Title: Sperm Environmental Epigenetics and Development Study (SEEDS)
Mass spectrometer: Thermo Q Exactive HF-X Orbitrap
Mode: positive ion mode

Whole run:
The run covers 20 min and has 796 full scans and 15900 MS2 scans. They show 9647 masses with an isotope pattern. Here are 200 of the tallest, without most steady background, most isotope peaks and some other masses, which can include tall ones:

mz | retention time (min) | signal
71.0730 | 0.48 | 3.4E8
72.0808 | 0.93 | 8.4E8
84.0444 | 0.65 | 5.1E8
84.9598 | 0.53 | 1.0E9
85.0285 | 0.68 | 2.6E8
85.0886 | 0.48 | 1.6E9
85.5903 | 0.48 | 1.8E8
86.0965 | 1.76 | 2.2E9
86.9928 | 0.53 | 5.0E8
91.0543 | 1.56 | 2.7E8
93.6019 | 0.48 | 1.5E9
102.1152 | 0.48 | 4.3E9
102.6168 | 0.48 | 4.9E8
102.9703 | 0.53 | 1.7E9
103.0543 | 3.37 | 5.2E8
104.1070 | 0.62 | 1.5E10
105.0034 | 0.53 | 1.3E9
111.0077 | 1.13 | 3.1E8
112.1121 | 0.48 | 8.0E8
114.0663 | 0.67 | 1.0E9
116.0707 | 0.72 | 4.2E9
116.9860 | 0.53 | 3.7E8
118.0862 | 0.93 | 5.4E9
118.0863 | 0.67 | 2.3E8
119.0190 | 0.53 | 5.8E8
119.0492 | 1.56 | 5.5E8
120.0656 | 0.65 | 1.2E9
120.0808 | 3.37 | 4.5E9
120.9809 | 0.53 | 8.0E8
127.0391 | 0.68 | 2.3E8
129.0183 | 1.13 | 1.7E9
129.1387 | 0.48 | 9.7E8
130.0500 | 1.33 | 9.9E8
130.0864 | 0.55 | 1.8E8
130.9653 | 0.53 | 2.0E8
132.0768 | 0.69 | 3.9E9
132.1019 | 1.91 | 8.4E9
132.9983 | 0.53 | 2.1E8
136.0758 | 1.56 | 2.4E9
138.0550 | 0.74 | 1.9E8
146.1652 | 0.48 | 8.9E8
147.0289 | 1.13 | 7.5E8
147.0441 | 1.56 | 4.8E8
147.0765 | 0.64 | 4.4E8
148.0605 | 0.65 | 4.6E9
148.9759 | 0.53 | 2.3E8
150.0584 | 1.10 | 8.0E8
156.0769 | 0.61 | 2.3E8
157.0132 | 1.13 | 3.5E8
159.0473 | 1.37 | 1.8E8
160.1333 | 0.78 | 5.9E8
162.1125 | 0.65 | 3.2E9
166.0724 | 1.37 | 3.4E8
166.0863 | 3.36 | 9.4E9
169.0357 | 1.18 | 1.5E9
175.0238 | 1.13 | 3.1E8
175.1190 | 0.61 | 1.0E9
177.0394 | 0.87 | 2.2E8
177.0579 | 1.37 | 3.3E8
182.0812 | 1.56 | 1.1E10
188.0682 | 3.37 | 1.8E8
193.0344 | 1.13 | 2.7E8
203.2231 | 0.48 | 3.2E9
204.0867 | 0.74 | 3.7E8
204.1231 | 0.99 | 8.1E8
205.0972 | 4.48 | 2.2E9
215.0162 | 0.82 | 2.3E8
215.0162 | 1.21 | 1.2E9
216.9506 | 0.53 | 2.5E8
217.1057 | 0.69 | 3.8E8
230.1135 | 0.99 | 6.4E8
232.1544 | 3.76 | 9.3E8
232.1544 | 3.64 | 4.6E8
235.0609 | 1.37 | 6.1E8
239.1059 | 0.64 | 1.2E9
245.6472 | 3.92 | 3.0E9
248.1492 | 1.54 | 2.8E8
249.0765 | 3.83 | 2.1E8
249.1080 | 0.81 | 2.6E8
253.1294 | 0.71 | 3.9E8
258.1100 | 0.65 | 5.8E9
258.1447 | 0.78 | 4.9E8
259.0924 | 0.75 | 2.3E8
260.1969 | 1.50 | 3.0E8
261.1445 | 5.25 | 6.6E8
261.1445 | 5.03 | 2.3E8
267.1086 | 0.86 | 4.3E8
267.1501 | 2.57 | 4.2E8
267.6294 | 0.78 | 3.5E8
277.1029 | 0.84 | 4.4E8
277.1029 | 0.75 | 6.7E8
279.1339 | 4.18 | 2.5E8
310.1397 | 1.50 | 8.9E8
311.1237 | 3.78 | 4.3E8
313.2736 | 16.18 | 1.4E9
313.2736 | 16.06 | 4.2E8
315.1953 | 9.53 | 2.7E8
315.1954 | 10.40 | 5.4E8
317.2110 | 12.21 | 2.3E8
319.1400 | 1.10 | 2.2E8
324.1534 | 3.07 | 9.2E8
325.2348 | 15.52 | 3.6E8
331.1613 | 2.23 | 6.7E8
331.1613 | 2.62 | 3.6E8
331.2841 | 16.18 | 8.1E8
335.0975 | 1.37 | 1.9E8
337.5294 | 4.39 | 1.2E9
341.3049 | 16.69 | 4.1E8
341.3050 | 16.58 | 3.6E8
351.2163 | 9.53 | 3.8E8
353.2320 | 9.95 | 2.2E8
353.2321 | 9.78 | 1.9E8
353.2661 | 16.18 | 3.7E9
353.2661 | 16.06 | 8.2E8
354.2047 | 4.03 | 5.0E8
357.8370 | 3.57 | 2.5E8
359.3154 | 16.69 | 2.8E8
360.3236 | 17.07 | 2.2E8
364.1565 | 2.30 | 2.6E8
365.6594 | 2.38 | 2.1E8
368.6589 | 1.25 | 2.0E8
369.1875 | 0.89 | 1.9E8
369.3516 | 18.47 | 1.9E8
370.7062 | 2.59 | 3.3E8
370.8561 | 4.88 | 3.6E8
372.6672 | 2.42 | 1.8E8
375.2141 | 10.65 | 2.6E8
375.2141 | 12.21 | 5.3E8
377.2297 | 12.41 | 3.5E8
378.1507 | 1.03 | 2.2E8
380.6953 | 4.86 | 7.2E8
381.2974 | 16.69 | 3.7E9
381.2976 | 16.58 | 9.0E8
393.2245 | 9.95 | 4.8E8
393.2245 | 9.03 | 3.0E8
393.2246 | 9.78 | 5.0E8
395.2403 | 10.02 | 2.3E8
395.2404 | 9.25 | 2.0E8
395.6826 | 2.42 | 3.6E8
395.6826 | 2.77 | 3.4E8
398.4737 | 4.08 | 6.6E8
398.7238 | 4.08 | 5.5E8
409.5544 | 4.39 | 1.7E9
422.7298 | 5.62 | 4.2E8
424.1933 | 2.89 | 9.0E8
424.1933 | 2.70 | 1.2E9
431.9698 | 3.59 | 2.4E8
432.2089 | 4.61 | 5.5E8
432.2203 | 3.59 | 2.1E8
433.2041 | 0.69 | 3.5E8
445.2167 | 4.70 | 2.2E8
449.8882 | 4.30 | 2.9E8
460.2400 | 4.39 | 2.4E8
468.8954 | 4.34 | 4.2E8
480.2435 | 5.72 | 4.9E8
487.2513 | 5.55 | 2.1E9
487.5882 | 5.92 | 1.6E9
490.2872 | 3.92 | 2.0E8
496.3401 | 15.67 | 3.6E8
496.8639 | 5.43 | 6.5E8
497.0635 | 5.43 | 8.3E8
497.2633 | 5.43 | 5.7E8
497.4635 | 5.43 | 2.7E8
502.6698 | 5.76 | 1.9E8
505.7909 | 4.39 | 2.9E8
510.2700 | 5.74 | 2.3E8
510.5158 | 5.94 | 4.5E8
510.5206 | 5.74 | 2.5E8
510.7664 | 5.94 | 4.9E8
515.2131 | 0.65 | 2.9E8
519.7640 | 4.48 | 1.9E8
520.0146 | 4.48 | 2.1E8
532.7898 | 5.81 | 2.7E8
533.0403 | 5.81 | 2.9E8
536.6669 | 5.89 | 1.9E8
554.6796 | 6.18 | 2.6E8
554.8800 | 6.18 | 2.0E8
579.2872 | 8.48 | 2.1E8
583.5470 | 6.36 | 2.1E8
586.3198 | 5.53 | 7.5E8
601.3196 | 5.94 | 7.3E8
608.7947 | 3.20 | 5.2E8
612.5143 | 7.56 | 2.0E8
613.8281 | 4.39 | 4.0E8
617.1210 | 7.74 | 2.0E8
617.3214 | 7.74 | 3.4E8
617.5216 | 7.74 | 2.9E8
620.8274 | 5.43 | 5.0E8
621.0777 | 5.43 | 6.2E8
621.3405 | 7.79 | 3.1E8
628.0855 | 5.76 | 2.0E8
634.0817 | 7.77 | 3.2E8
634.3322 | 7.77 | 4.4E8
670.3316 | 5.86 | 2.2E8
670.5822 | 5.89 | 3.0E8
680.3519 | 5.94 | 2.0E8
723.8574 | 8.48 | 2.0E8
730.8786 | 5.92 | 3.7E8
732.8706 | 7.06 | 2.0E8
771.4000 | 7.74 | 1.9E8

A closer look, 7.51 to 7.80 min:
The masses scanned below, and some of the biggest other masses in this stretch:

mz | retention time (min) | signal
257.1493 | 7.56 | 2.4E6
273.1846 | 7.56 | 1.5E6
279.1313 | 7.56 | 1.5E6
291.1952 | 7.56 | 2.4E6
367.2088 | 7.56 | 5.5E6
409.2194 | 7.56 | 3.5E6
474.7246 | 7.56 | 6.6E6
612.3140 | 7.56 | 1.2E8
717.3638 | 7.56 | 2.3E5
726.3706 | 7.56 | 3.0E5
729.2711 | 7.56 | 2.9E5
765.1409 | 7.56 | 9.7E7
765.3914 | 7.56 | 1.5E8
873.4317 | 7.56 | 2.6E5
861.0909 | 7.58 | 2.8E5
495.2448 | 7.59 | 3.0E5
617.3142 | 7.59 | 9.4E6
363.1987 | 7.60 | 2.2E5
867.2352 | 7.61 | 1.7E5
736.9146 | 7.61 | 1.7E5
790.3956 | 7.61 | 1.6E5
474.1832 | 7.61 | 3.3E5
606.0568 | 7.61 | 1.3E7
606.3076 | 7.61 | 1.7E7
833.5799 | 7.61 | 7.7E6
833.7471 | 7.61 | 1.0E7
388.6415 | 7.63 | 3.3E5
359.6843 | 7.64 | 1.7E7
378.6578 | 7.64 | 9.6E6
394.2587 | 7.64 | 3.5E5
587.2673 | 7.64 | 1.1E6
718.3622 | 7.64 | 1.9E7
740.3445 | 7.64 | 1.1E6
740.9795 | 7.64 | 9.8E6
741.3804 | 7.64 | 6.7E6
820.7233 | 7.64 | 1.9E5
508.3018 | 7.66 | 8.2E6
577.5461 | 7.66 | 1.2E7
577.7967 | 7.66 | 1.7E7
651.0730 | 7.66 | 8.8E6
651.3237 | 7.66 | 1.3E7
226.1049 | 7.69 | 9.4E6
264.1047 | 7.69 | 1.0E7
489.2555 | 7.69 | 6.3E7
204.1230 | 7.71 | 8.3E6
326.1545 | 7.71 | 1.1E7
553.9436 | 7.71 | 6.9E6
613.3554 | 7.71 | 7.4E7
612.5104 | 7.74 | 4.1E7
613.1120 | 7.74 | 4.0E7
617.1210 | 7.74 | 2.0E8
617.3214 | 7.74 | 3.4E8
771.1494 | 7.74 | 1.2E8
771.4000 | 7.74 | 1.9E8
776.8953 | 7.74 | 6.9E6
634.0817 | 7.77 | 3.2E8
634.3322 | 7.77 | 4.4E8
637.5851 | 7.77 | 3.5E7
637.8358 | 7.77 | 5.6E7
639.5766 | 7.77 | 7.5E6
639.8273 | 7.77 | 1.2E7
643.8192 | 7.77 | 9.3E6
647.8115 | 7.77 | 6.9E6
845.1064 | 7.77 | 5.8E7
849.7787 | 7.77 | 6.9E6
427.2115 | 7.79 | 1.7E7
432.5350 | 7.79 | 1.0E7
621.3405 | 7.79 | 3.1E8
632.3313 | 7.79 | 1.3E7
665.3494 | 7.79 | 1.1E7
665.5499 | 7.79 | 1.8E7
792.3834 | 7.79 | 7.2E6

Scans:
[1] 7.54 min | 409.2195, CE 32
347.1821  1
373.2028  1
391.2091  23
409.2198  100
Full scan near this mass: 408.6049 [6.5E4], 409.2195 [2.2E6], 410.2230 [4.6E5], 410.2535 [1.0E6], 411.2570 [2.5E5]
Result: Ion C20H34NaO7+, likely [M+Na]+ of C20H34O7; structure open. (p = 0.96).
Ranked candidates for C20H34O7 [M+Na]+:
- Rhodojaponin VI, CC1(O)CC23CC(O)C4(O)C(C(O)C(O)C4(C)C)C(C)(O)C2CCC1C3O: 12%
- CC(O)CCCC(O)C=CC1C(O)CC(O)C1CC(=O)CCCCC(=O)O: 11%
- Kalmitoxin I, CC1(O)CC23C(O)C1CCC2C(C)(O)C1CC(O)C(C)(C)C1(O)C(O)C3O: 5%
- not listed: 72%
Annotated peaks:
- 391.2091 = C20H32NaO6+
- 409.2198 = C20H34NaO7+ (precursor)

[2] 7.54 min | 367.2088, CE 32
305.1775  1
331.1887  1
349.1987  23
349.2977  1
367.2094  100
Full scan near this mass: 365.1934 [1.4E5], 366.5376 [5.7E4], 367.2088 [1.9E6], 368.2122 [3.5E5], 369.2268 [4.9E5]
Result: Ion C18H32NaO6+, likely [M+Na]+ of C18H32O6; structure open. (p = 0.96).
Annotated peaks:
- 349.1987 = C18H30NaO5+
- 367.2094 = C18H32NaO6+ (precursor)

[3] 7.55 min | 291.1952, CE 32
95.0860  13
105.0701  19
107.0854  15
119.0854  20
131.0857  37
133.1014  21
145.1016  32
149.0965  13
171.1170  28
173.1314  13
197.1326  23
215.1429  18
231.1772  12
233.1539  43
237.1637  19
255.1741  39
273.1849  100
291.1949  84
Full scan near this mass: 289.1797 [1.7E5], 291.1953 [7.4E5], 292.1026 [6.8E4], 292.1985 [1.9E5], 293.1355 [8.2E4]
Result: Composition C18H27O3+; not identified further. (p = 0.99).
Annotated peaks:
- 95.0860 = C7H11+
- 105.0701 = C8H9+
- 107.0854 = C8H11+
- 119.0854 = C9H11+
- 131.0857 = C10H11+
- 133.1014 = C10H13+
- 145.1016 = C11H13+
- 149.0965 = C10H13O+
- 171.1170 = C13H15+
- 197.1326 = C15H17+
- 215.1429 = C15H19O+
- 233.1539 = C15H21O2+
- 237.1637 = C18H21+
- 255.1741 = C18H23O+
- 273.1849 = C18H25O2+
- 291.1949 = C18H27O3+ (precursor)

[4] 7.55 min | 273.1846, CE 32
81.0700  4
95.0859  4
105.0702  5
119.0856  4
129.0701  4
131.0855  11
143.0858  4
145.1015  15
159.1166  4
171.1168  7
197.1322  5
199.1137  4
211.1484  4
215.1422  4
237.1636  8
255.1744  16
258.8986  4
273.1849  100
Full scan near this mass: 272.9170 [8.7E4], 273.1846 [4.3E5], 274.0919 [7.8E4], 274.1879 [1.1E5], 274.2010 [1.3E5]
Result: Comes out with scan 3, which has this ion among its fragments, so it may be a piece broken off in the ion source. Without that clue: Composition C18H25O2+; not identified further. (p = 1.00).
Annotated peaks:
- 81.0700 = C6H9+
- 95.0859 = C7H11+
- 105.0702 = C8H9+
- 119.0856 = C9H11+
- 129.0701 = C10H9+
- 131.0855 = C10H11+
- 143.0858 = C11H11+
- 145.1015 = C11H13+
- 159.1166 = C12H15+
- 171.1168 = C13H15+
- 197.1322 = C15H17+
- 211.1484 = C16H19+
- 237.1636 = C18H21+
- 255.1744 = C18H23O+
- 273.1849 = C18H25O2+ (precursor)

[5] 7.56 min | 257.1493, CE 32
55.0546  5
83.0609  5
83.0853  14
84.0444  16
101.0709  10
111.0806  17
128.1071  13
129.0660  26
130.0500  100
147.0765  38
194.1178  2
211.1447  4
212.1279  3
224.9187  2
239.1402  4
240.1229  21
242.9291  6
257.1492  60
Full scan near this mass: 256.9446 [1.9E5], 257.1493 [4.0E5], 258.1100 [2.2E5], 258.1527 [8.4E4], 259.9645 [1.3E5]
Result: Ion C12H21N2O4+, likely [M+H]+ of C12H20N2O4; structure open. (p = 0.74). Likely class: Carboxylic acids and derivatives.
Ranked candidates for C12H20N2O4 [M+H]+:
- N(2)-[(2E)-3-methylhex-2-enoyl]-glutamine, CCCC(C)=CC(=O)NC(CCC(N)=O)C(=O)O: 17%
- 5-amino-2-(hept-2-enoylamino)-5-oxopentanoic acid, CCCCC=CC(=O)NC(CCC(N)=O)C(=O)O (in silico): 6%
- not listed: 77%
Annotated peaks:
- 55.0546 = C4H7+
- 83.0609 = C4H7N2+
- 83.0853 = C6H11+
- 84.0444 = C4H6NO+
- 101.0709 = C4H9N2O+
- 111.0806 = C7H11O+
- 128.1071 = C7H14NO+
- 129.0660 = C5H9N2O2+
- 130.0500 = C5H8NO3+
- 147.0765 = C5H11N2O3+
- 211.1447 = C11H19N2O2+
- 240.1229 = C12H18NO4+
- 257.1492 = C12H21N2O4+ (precursor)

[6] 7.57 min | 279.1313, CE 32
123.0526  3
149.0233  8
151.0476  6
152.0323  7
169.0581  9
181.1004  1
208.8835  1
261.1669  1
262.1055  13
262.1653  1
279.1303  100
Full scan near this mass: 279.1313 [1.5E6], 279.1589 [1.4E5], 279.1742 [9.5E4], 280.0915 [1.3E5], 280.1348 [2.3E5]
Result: Comes out with scan 5, and together they fit one molecule, C12H20N2O4, as [M+H]+ there and [M+Na]+ here. So this ion is probably C12H20N2NaO4+.
Ranked candidates for C12H20N2O4 [M+Na]+:
- 5-amino-2-(hept-2-enoylamino)-5-oxopentanoic acid, CCCCC=CC(=O)NC(CCC(N)=O)C(=O)O (in silico): 8%
- N(2)-[(2E)-3-methylhex-2-enoyl]-glutamine, CCCC(C)=CC(=O)NC(CCC(N)=O)C(=O)O: 6%
- not listed: 86%
Annotated peaks:
- 123.0526 = C4H8N2NaO+
- 149.0233 = C8H5O3+
- 151.0476 = C5H8N2NaO2+
- 152.0323 = C5H7NNaO3+
- 169.0581 = C5H10N2NaO3+
- 262.1055 = C12H17NNaO4+
- 279.1303 = C12H20N2NaO4+ (precursor)

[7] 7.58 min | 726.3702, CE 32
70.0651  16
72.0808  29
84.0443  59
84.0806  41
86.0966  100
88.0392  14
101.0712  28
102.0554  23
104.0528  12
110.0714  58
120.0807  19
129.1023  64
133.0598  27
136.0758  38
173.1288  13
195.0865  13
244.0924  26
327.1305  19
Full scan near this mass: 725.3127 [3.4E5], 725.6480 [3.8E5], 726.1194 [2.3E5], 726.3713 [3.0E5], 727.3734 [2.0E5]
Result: Small ions: 173.1288 C8H17N2O2+, 136.0758 C8H10NO+, 129.1023 C6H13N2O+, 120.0807 C8H10N+, 110.0714 C5H8N3+, 102.0554 C4H8NO2+, 101.0712 C4H9N2O+, 88.0392 C3H6NO2+, 86.0966 C5H12N+, 84.0806 C5H10N+, 84.0443 C4H6NO+, 72.0808 C4H10N+, 70.0651 C4H8N+. The spectrum may be mixed.

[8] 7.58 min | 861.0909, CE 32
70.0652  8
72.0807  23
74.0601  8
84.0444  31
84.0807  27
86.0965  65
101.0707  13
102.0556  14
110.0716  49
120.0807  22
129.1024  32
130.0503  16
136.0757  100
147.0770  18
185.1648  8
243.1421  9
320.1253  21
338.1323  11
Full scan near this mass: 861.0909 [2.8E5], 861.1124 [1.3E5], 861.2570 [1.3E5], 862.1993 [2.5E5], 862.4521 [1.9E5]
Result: Small ions: 147.0770 C5H11N2O3+, 136.0757 C8H10NO+, 130.0503 C5H8NO3+, 129.1024 C6H13N2O+, 120.0807 C8H10N+, 110.0716 C5H8N3+, 102.0556 C4H8NO2+, 101.0707 C4H9N2O+, 86.0965 C5H12N+, 84.0807 C5H10N+, 84.0444 C4H6NO+, 74.0601 C3H8NO+, 72.0807 C4H10N+, 70.0652 C4H8N+.

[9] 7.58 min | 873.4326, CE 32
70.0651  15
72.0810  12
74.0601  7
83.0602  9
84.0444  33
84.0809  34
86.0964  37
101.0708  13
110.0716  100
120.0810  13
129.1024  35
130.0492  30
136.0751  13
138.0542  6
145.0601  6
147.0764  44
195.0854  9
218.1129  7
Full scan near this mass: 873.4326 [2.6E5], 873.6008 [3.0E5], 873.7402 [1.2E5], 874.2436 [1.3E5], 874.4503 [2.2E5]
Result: Small ions: 147.0764 C5H11N2O3+, 129.1024 C6H13N2O+, 120.0810 C8H10N+, 110.0716 C5H8N3+, 101.0708 C4H9N2O+, 86.0964 C5H12N+, 84.0809 C5H10N+, 84.0444 C4H6NO+, 83.0602 C4H7N2+, 74.0601 C3H8NO+, 72.0810 C4H10N+, 70.0651 C4H8N+. The spectrum may be mixed.

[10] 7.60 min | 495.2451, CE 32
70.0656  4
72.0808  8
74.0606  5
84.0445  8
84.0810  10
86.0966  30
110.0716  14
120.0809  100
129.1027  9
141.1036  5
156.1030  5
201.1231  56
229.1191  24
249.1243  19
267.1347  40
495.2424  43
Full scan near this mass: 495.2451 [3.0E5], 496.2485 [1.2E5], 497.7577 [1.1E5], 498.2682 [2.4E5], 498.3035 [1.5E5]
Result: Composition C23H35N4O8+; not identified further. (p = 1.00). Likely class: Polypeptides.
Annotated peaks:
- 70.0656 = C4H8N+
- 72.0808 = C4H10N+
- 74.0606 = C3H8NO+
- 84.0445 = C4H6NO+
- 84.0810 = C5H10N+
- 86.0966 = C5H12N+
- 110.0716 = C5H8N3+
- 120.0809 = C8H10N+
- 129.1027 = C6H13N2O+
- 156.1030 = C8H14NO2+
- 201.1231 = C9H17N2O3+
- 229.1191 = C10H17N2O4+
- 249.1243 = C13H17N2O3+
- 267.1347 = C13H19N2O4+
- 495.2424 = C23H35N4O8+ (precursor)

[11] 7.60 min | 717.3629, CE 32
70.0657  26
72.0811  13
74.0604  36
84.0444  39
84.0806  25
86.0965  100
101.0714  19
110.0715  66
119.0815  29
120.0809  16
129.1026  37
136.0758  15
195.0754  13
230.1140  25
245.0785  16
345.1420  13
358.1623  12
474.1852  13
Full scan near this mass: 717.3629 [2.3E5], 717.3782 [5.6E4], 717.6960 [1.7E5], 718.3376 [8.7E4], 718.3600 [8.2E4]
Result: Small ions: 136.0758 C8H10NO+, 129.1026 C6H13N2O+, 120.0809 C8H10N+, 119.0815 C4H11N2O2+, 110.0715 C5H8N3+, 101.0714 C4H9N2O+, 86.0965 C5H12N+, 84.0806 C5H10N+, 84.0444 C4H6NO+, 74.0604 C3H8NO+, 72.0811 C4H10N+, 70.0657 C4H8N+. The spectrum may be mixed.

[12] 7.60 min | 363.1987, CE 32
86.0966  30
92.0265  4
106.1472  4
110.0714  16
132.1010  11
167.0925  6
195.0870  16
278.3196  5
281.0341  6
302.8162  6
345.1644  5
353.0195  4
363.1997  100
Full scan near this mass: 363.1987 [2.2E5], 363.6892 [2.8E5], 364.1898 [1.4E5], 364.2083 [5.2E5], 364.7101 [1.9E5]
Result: Formula candidates: C13H27N6O6+, score 0.41. Small ions: 110.0714 C5H8N3+, 86.0966 C5H12N+. The spectrum may be mixed.

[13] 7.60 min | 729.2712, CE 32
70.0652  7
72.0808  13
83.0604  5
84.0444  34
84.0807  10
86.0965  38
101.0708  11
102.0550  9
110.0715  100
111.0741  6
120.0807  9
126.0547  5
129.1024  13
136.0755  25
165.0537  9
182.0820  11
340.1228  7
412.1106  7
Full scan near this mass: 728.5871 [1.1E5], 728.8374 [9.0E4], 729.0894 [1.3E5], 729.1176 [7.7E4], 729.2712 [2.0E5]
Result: Small ions: 136.0755 C8H10NO+, 129.1024 C6H13N2O+, 126.0547 C6H8NO2+, 120.0807 C8H10N+, 110.0715 C5H8N3+, 102.0550 C4H8NO2+, 101.0708 C4H9N2O+, 86.0965 C5H12N+, 84.0807 C5H10N+, 84.0444 C4H6NO+, 83.0604 C4H7N2+, 72.0808 C4H10N+, 70.0652 C4H8N+. The spectrum may be mixed.

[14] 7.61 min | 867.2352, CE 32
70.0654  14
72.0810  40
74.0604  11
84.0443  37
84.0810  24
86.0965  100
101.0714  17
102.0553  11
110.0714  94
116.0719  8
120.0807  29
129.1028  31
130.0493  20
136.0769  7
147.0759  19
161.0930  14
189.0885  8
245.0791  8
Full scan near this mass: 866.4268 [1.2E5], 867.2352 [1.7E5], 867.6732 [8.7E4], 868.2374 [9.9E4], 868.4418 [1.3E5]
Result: Small ions: 129.1028 C6H13N2O+, 120.0807 C8H10N+, 110.0714 C5H8N3+, 102.0553 C4H8NO2+, 101.0714 C4H9N2O+, 86.0965 C5H12N+, 84.0810 C5H10N+, 84.0443 C4H6NO+, 74.0604 C3H8NO+, 72.0810 C4H10N+, 70.0654 C4H8N+.

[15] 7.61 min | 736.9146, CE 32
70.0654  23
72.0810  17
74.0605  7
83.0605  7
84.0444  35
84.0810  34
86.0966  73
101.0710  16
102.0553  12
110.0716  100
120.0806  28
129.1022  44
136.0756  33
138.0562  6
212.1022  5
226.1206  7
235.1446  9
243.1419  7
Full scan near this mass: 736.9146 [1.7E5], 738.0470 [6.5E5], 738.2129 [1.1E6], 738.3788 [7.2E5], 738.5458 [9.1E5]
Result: Small ions: 136.0756 C8H10NO+, 129.1022 C6H13N2O+, 120.0806 C8H10N+, 110.0716 C5H8N3+, 102.0553 C4H8NO2+, 101.0710 C4H9N2O+, 86.0966 C5H12N+, 84.0810 C5H10N+, 84.0444 C4H6NO+, 83.0605 C4H7N2+, 74.0605 C3H8NO+, 72.0810 C4H10N+, 70.0654 C4H8N+. The spectrum may be mixed.

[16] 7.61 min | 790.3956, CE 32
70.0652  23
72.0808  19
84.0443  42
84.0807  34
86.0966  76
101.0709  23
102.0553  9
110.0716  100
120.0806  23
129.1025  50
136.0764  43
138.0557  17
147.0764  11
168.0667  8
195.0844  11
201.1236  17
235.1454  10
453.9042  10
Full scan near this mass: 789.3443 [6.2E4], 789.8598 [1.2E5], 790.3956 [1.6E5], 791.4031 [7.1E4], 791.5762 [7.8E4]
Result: Small ions: 147.0764 C5H11N2O3+, 138.0557 C7H8NO2+, 136.0764 C8H10NO+, 129.1025 C6H13N2O+, 120.0806 C8H10N+, 110.0716 C5H8N3+, 102.0553 C4H8NO2+, 101.0709 C4H9N2O+, 86.0966 C5H12N+, 84.0807 C5H10N+, 84.0443 C4H6NO+, 72.0808 C4H10N+, 70.0652 C4H8N+. The spectrum may be mixed.

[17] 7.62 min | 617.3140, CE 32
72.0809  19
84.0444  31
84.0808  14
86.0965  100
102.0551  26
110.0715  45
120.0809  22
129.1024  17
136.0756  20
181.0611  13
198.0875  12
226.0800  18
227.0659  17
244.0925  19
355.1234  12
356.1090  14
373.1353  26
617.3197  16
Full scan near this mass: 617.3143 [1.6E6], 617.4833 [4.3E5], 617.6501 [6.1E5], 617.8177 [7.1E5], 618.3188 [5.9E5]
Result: Ion C26H45N6O11+, likely [M+H]+ of C26H44N6O11; structure open. (p = 0.98).
Annotated peaks:
- 72.0809 = C4H10N+
- 84.0444 = C4H6NO+
- 84.0808 = C5H10N+
- 86.0965 = C5H12N+
- 102.0551 = C4H8NO2+
- 110.0715 = C5H8N3+
- 120.0809 = C8H10N+
- 129.1024 = C6H13N2O+
- 136.0756 = C8H10NO+
- 181.0611 = C8H9N2O3+
- 198.0875 = C8H12N3O3+
- 227.0659 = C9H11N2O5+
- 244.0925 = C9H14N3O5+
- 355.1234 = C13H23O11+
- 356.1090 = C14H18N3O8+
- 373.1353 = C14H21N4O8+
- 617.3197 = C26H45N6O11+ (precursor)

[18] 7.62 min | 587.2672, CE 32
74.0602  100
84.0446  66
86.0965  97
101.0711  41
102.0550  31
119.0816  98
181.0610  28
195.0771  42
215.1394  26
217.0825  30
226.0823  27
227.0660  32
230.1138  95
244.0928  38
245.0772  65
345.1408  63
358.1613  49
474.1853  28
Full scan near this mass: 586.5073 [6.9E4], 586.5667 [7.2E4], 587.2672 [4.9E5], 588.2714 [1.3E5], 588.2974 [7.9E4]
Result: Formula candidates: C24H39N6O11+, score 0.14. Small ions: 119.0816 C4H11N2O2+, 102.0550 C4H8NO2+, 101.0711 C4H9N2O+, 86.0965 C5H12N+, 84.0446 C4H6NO+, 74.0602 C3H8NO+.

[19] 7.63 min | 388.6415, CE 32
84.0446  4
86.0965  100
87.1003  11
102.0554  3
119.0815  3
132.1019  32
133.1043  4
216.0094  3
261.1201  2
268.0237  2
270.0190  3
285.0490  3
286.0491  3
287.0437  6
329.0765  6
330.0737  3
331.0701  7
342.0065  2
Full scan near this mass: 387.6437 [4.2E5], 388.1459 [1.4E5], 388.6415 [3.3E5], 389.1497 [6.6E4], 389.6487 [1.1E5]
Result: Small ions: 132.1019 C6H14NO2+, 86.0965 C5H12N+.

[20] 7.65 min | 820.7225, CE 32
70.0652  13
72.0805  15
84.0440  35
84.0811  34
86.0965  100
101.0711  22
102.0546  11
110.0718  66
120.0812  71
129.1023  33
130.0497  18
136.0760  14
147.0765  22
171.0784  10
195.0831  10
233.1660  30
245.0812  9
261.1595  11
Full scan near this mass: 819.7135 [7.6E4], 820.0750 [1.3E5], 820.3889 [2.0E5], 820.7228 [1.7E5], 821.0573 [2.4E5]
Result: Small ions: 147.0765 C5H11N2O3+, 136.0760 C8H10NO+, 130.0497 C5H8NO3+, 129.1023 C6H13N2O+, 120.0812 C8H10N+, 110.0718 C5H8N3+, 102.0546 C4H8NO2+, 101.0711 C4H9N2O+, 86.0965 C5H12N+, 84.0811 C5H10N+, 84.0440 C4H6NO+, 72.0805 C4H10N+, 70.0652 C4H8N+. The spectrum may be mixed.

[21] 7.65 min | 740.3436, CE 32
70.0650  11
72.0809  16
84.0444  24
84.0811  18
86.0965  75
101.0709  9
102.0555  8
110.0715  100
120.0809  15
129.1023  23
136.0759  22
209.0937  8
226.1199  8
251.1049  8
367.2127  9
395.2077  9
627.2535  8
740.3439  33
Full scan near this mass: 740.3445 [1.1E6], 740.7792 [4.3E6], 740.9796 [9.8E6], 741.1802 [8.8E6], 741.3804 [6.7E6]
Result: Ion C30H51N7NaO13+, likely [M+Na]+ of C30H51N7O13; structure open. (p = 0.92). Likely class: Carboxylic acids and derivatives. This ion alone may not settle the call.
Annotated peaks:
- 70.0650 = C4H8N+
- 72.0809 = C4H10N+
- 84.0444 = C4H6NO+
- 84.0811 = C5H10N+
- 86.0965 = C5H12N+
- 101.0709 = C4H9N2O+
- 102.0555 = C4H8NO2+
- 110.0715 = C5H8N3+
- 120.0809 = C8H10N+
- 129.1023 = C6H13N2O+
- 136.0759 = C8H10NO+
- 209.0937 = C13H14NaO+
- 226.1199 = C13H17NNaO+
- 627.2535 = C27H39N4O13+
- 740.3439 = C30H51N7NaO13+ (precursor)

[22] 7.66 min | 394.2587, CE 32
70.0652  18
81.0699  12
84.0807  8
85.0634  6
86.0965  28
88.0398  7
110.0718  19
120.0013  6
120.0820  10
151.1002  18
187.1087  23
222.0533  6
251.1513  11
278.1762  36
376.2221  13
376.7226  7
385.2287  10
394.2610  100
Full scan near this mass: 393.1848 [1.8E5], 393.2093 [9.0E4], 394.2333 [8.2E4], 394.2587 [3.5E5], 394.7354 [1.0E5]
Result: Composition C22H36NO5+; not identified further. A better scan would help confirm this. (p = 0.97).
Annotated peaks:
- 70.0652 = C4H8N+
- 81.0699 = C6H9+
- 84.0807 = C5H10N+
- 86.0965 = C5H12N+
- 88.0398 = C3H6NO2+
- 151.1002 = C9H13NO+•
- 222.0533 = C11H10O5+•
- 251.1513 = C14H21NO3+•
- 278.1762 = C16H24NO3+
- 394.2610 = C22H36NO5+ (precursor)

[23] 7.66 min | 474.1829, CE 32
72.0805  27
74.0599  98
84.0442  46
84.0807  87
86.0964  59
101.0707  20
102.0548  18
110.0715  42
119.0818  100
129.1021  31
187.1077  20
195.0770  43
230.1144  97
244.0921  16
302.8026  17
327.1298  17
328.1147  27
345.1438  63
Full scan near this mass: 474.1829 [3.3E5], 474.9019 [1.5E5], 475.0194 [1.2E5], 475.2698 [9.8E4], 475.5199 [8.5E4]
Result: Formula candidates: C18H28N5O10+, score 0.32. Small ions: 129.1021 C6H13N2O+, 119.0818 C4H11N2O2+, 110.0715 C5H8N3+, 102.0548 C4H8NO2+, 101.0707 C4H9N2O+, 86.0964 C5H12N+, 84.0807 C5H10N+, 84.0442 C4H6NO+, 74.0599 C3H8NO+, 72.0805 C4H10N+.

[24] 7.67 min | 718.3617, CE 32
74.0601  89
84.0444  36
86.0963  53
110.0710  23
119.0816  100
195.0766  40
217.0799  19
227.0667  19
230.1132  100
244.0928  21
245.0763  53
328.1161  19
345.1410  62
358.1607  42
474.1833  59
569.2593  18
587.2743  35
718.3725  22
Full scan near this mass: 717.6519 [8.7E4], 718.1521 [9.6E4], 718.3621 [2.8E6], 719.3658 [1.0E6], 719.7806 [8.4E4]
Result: Appears at about the same time as scan 21, and the two masses fit one molecule, C30H51N7O13, as [M+Na]+ there and [M+H]+ here. That would make the ion C30H52N7O13+.
Annotated peaks:
- 74.0601 = C3H8NO+
- 84.0444 = C4H6NO+
- 86.0963 = C5H12N+
- 110.0710 = C5H8N3+
- 119.0816 = C4H11N2O2+
- 195.0766 = C9H11N2O3+
- 217.0799 = C6H11N5O4+•
- 227.0667 = C9H11N2O5+
- 230.1132 = C9H16N3O4+
- 244.0928 = C9H14N3O5+
- 245.0763 = C9H13N2O6+
- 328.1161 = C14H14N7O3+
- 345.1410 = C13H21N4O7+
- 474.1833 = C18H28N5O10+
- 587.2743 = C20H41N7O13+•

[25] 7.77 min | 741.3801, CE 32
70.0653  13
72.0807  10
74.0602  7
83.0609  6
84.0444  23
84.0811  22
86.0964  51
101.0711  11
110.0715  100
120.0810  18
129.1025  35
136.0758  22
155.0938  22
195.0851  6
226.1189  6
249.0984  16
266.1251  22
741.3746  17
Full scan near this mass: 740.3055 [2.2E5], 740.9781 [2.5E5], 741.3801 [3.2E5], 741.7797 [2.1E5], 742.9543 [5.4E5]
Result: Small ions: 136.0758 C8H10NO+, 129.1025 C6H13N2O+, 120.0810 C8H10N+, 110.0715 C5H8N3+, 101.0711 C4H9N2O+, 86.0964 C5H12N+, 84.0811 C5H10N+, 84.0444 C4H6NO+, 83.0609 C4H7N2+, 74.0602 C3H8NO+, 72.0807 C4H10N+, 70.0653 C4H8N+. The spectrum may be mixed.

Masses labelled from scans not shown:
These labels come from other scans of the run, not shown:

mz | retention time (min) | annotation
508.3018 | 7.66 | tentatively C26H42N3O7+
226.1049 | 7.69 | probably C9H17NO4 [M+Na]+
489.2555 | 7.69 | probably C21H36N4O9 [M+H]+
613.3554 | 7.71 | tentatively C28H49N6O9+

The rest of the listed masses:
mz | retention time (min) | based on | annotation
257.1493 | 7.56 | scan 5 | probably C12H20N2O4 [M+H]+
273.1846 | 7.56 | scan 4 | C18H25O2+
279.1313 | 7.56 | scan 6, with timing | probably [M+Na]+ of the molecule that gives 257.1493 (C12H20N2O4)
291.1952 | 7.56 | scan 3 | C18H27O3+
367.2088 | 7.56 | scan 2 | probably C18H32O6 [M+Na]+
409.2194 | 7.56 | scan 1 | probably C20H34O7 [M+Na]+
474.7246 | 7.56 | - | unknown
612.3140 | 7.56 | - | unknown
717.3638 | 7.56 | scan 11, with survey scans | probably an isotope peak of 716.3586
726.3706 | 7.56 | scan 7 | unknown
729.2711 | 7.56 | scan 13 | unknown
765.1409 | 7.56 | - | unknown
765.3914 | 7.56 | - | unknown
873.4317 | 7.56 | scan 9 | unknown
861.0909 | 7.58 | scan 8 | unknown
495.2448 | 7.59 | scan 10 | C23H35N4O8+
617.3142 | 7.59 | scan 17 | probably C26H44N6O11 [M+H]+
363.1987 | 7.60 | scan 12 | unknown
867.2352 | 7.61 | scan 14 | unknown
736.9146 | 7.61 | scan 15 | unknown
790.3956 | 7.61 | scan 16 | unknown
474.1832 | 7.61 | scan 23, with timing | probably an in-source fragment of the molecule that gives 718.3622 (C30H51N7O13)
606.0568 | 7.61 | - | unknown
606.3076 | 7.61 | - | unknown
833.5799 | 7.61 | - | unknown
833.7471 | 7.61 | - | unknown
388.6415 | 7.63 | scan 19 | unknown
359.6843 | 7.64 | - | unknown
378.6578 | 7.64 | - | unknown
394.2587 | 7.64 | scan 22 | probably C22H36NO5+
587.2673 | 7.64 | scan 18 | unknown
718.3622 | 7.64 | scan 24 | probably C30H51N7O13 [M+H]+
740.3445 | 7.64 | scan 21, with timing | probably [M+Na]+ of the molecule that gives 718.3622 (C30H51N7O13)
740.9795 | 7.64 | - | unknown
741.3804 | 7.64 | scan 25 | unknown
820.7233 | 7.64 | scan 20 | unknown
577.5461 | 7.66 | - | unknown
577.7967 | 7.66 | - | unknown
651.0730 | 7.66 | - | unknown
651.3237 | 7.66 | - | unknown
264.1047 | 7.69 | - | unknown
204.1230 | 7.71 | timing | probably [M+H]+ of the molecule that gives 226.1049 (C9H17NO4)
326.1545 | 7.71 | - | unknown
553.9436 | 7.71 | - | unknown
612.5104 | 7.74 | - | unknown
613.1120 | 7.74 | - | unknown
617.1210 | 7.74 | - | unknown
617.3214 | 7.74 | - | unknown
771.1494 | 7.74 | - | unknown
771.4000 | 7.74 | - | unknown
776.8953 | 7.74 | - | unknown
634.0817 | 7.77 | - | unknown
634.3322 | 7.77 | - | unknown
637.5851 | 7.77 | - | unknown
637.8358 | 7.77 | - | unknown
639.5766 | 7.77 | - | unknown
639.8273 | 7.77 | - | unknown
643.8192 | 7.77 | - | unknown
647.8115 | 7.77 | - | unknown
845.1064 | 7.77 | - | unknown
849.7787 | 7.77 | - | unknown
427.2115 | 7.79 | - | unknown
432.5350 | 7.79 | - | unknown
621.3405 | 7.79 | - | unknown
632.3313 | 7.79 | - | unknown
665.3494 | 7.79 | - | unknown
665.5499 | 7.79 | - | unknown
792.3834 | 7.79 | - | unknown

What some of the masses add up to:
- At 7.56 min, 2 masses probably come from one molecule, C12H20N2O4: 257.1493 [M+H]+ and 279.1313 [M+Na]+.
- At 7.64 min, 3 masses probably come from one molecule, C30H51N7O13: 718.3622 [M+H]+, 740.3445 [M+Na]+ and 474.1832 fragment.
- At 7.69 min, 2 masses probably come from one molecule, C9H17NO4: 226.1049 [M+Na]+ and 204.1230 [M+H]+.